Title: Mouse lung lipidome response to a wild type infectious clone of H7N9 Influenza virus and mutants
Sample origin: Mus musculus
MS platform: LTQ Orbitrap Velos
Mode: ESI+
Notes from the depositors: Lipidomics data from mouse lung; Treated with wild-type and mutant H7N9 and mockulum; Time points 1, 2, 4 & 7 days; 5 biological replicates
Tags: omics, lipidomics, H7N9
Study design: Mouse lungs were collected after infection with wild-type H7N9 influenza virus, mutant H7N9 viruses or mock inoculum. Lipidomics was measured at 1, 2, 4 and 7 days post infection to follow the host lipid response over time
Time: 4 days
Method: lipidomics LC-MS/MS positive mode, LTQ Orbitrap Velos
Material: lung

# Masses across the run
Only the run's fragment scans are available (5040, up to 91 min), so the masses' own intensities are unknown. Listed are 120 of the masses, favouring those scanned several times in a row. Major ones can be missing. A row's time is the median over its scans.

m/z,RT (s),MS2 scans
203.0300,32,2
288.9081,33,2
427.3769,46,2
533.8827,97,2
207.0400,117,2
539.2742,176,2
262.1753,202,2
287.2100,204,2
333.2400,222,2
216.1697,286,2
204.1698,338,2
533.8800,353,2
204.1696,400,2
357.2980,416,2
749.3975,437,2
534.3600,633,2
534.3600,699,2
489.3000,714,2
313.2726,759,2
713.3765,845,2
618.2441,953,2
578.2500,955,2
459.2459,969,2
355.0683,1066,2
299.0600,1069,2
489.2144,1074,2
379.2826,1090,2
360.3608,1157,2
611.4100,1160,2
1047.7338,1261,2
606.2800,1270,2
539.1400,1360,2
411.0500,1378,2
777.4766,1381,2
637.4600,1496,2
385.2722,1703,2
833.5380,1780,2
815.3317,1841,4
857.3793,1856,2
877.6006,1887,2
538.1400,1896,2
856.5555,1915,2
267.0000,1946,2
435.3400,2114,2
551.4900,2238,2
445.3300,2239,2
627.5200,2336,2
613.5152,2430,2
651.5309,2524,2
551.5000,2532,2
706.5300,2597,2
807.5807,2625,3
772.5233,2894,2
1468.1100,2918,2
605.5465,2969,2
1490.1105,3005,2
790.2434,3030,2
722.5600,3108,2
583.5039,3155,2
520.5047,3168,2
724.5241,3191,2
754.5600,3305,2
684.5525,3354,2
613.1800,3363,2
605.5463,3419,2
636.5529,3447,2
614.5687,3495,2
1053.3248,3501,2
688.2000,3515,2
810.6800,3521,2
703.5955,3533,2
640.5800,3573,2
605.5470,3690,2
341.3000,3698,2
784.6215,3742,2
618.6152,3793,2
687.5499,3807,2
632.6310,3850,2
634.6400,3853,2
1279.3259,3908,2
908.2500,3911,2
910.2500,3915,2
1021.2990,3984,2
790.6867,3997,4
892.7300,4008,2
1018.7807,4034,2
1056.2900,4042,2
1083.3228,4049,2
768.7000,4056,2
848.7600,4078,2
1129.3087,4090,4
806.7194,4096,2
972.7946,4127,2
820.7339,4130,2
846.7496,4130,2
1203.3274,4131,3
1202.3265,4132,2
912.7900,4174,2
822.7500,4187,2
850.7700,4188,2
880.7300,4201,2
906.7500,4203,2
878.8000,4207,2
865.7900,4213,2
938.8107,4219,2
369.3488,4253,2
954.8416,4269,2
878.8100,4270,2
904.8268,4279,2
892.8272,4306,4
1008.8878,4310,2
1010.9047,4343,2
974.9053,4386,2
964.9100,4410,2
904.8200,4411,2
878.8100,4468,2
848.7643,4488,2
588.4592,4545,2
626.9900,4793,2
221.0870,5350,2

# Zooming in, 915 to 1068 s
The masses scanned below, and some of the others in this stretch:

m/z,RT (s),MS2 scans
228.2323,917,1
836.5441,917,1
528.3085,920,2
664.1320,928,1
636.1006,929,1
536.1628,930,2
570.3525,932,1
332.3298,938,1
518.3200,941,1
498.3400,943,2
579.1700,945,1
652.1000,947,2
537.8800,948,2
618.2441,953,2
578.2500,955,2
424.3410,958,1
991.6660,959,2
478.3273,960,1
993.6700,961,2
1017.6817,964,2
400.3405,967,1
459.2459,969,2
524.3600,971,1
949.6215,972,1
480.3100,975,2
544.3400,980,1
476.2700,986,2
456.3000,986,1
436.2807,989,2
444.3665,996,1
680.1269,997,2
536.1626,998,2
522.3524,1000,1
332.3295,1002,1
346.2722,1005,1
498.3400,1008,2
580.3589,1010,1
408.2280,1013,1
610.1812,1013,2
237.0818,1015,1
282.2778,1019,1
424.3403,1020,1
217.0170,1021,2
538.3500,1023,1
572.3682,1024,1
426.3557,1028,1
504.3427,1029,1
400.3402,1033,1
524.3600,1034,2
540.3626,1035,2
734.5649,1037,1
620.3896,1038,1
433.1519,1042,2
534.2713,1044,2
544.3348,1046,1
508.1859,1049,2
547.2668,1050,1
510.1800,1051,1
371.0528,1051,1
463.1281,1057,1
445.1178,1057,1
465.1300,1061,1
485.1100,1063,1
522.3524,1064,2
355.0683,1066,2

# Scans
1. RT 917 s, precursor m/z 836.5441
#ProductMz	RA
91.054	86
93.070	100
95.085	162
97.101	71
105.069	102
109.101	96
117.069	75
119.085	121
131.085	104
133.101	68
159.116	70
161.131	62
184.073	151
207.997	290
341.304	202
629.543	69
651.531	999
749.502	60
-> By mass alone: 131.085 C10H11+, 119.085 C9H11+, 105.069 C8H9+, 95.085 C7H11+, 93.070 C7H9+.

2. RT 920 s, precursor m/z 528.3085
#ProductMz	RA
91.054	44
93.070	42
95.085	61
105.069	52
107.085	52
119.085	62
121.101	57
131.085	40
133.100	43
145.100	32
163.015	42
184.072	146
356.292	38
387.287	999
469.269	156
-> The ion is C27H47NO7P+. Confidence 1.00. Likely class: Glycerophospholipids.

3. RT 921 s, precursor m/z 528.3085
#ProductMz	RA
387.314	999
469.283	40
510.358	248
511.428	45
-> Likely the lipid LPE 22:5 (C27H46NO7P, [M+H]+). A better scan would help confirm this. Confidence 0.78.

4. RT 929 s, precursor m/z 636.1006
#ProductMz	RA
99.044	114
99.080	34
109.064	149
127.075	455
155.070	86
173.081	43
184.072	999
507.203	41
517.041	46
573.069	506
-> By mass alone: 155.070 C8H11O3+, 127.075 C7H11O2+, 109.064 C7H9O+, 99.044 C5H7O2+.

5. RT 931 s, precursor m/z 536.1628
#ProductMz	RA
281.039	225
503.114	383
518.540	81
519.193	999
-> Reads as siloxane background ion. A better scan would help confirm this. Confidence 0.93.

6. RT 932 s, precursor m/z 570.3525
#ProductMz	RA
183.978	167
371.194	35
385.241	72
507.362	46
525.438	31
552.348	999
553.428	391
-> The ion is C30H53NO7P+. A better scan would help confirm this.

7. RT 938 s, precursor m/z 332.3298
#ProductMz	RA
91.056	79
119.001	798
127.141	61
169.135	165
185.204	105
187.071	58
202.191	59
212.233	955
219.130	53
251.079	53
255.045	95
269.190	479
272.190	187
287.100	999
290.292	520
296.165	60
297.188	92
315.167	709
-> The ion is C23H42N+. A better scan would help confirm this. Some main peaks are unassigned, so the spectrum may be mixed.

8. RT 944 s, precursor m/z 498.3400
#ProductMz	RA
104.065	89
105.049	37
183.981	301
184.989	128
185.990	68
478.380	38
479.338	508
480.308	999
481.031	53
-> Tentative composition C27H48NO7+. A better scan would help confirm this. Confidence 0.81.

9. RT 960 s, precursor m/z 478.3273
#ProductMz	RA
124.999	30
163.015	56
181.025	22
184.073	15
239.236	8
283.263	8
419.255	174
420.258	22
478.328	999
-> The ion is C24H49NO6P+. Confidence 0.99.

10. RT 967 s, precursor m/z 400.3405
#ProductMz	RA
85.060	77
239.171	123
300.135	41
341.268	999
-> The ion is C23H46NO4+. Confidence 1.00. Likely class: Fatty Acyls.

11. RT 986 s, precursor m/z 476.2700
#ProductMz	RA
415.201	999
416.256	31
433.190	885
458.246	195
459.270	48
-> The ion is C21H44NNaO7P+. A better scan would help confirm this. Some main peaks are unassigned, so the spectrum may be mixed.

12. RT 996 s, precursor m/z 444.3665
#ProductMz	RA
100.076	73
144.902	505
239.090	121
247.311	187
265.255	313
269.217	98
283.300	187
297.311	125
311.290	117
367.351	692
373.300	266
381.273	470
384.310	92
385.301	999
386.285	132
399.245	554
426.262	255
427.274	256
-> Tentative composition C25H50NO5+. A better scan would help confirm this. Some main peaks are unassigned, so the spectrum may be mixed.

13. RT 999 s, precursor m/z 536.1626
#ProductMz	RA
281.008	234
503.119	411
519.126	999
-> Reads as siloxane background ion. A better scan would help confirm this. Confidence 0.93.

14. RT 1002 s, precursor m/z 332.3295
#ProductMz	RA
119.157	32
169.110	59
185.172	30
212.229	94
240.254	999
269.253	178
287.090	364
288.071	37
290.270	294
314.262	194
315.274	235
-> The ion is C23H42N+. A better scan would help confirm this.

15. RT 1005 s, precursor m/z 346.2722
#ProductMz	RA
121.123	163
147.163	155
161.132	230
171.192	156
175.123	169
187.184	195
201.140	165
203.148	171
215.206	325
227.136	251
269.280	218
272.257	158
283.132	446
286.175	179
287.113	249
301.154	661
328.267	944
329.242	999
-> Tentative composition C22H36NO2+. Some main peaks are unassigned, so the spectrum may be mixed.

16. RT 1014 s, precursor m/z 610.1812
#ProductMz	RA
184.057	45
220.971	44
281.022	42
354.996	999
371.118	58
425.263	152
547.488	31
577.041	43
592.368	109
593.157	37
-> Reads as siloxane background ion. A better scan would help confirm this. Confidence 0.93.

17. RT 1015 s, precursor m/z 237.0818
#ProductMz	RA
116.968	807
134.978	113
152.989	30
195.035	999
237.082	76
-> Reads as inorganic or metal-containing ion. Confidence 0.93.

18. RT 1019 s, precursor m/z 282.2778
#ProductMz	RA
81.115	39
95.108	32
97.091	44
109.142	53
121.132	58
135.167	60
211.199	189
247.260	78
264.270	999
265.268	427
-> Tentative composition C18H36NO+.

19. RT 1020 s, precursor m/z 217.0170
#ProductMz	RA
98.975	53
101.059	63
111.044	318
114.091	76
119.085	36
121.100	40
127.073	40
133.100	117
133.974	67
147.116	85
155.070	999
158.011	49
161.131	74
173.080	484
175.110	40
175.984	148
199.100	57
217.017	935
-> By mass alone: 111.044 C6H7O2+.

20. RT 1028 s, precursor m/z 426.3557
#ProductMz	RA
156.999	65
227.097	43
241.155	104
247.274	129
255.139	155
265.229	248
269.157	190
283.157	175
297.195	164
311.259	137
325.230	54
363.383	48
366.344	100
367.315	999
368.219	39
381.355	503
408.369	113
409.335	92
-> Tentative composition C25H48NO4+. A better scan would help confirm this. Some main peaks are unassigned, so the spectrum may be mixed.

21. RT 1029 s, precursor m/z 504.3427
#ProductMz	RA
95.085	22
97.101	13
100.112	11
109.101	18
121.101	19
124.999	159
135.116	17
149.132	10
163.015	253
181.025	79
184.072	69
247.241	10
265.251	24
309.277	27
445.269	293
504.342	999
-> Precursor loses C3H9N to 445.269. Likely the lipid LPC O-18:3 (C26H50NO6P, [M+H]+). Confidence 0.89.

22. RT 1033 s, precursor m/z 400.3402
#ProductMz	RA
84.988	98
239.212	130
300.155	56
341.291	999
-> Tentative composition C23H46NO4+. A better scan would help confirm this. Confidence 0.88.

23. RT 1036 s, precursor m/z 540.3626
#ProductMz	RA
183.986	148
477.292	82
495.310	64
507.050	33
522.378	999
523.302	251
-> The ion is C26H55NO8P+. A better scan would help confirm this. Some main peaks are unassigned, so the spectrum may be mixed.

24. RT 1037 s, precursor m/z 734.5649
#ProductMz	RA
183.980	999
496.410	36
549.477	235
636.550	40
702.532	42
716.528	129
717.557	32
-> The ion is C40H81NO8P+. A better scan would help confirm this.

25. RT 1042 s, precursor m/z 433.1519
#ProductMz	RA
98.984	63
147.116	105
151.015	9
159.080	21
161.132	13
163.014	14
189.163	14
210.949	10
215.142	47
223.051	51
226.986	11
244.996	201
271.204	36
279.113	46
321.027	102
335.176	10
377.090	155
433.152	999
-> Precursor loses C4H8 to 377.090. By mass alone: 161.132 C12H17+, 147.116 C11H15+. Tentative formulas, best first: C24H27NaO4P+ 0.13.

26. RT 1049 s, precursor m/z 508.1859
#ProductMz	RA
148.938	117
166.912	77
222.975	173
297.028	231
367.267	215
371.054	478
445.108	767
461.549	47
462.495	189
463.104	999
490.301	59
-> Reads as siloxane background ion. A better scan would help confirm this. Confidence 0.93.

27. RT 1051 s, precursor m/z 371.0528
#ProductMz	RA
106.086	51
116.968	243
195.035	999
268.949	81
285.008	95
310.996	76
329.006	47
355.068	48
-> Reads as metal adduct ion. Confidence 0.78.

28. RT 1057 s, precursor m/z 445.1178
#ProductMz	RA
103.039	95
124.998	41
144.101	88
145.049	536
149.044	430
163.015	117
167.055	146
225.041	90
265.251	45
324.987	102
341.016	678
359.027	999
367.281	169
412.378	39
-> Reads as siloxane background ion. Confidence 0.95.

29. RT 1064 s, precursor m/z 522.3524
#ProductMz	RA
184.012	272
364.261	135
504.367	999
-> The ion is C26H53NO7P+. A better scan would help confirm this. Some main peaks are unassigned, so the spectrum may be mixed.

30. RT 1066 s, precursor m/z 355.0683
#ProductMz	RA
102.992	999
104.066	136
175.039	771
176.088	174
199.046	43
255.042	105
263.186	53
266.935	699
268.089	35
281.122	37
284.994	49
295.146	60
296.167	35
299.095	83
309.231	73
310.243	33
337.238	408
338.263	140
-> Reads as siloxane background ion. A better scan would help confirm this. Confidence 0.93.

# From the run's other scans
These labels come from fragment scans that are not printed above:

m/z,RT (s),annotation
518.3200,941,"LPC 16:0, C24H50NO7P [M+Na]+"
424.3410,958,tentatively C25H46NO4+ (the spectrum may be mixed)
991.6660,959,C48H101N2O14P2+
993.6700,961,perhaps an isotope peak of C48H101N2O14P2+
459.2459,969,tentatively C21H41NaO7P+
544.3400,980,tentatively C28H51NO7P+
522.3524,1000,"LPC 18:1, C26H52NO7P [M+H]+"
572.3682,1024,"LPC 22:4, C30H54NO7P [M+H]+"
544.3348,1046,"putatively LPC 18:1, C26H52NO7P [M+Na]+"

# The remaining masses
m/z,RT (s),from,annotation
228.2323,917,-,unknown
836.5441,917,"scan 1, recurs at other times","unknown (perhaps background, or a peak's tail)"
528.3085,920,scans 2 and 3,"likely LPE 22:5, C27H46NO7P [M+H]+"
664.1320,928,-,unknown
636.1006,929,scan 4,unknown
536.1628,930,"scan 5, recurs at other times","probably a siloxane background ion (perhaps background, or a peak's tail)"
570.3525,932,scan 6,probably C30H53NO7P+
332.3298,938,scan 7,probably C23H42N+ (the spectrum may be mixed)
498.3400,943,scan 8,tentatively C27H48NO7+
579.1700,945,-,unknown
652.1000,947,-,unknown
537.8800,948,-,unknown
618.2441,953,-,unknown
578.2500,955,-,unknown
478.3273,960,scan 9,C24H49NO6P+
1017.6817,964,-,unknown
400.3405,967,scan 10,C23H46NO4+
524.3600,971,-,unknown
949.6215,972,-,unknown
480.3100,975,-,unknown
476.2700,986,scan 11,probably C21H44NNaO7P+ (the spectrum may be mixed)
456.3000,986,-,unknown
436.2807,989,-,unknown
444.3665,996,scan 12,tentatively C25H50NO5+ (the spectrum may be mixed)
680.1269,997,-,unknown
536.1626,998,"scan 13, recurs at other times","probably a siloxane background ion (perhaps background, or a peak's tail)"
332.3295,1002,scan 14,probably C23H42N+
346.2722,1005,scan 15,tentatively C22H36NO2+ (the spectrum may be mixed)
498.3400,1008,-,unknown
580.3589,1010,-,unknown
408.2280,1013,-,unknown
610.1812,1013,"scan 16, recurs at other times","probably a siloxane background ion (perhaps background, or a peak's tail)"
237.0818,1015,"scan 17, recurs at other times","probably an inorganic or metal-containing ion (perhaps background, or a peak's tail)"
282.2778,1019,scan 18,tentatively C18H36NO+
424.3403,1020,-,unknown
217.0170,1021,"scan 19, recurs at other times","unknown (perhaps background, or a peak's tail)"
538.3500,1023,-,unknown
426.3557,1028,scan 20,tentatively C25H48NO4+ (the spectrum may be mixed)
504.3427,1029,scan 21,"likely LPC O-18:3, C26H50NO6P [M+H]+"
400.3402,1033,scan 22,tentatively C23H46NO4+
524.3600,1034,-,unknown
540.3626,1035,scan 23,probably C26H55NO8P+ (the spectrum may be mixed)
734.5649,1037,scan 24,probably C40H81NO8P+
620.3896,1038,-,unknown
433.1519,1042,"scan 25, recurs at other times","unknown (perhaps background, or a peak's tail)"
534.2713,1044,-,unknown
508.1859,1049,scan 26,probably a siloxane background ion
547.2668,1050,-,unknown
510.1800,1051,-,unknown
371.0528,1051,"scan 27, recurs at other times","probably a metal adduct ion (perhaps background, or a peak's tail)"
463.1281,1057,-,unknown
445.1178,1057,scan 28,probably a siloxane background ion
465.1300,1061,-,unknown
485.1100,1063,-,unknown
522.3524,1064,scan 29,probably C26H53NO7P+ (the spectrum may be mixed)
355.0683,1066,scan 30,probably a siloxane background ion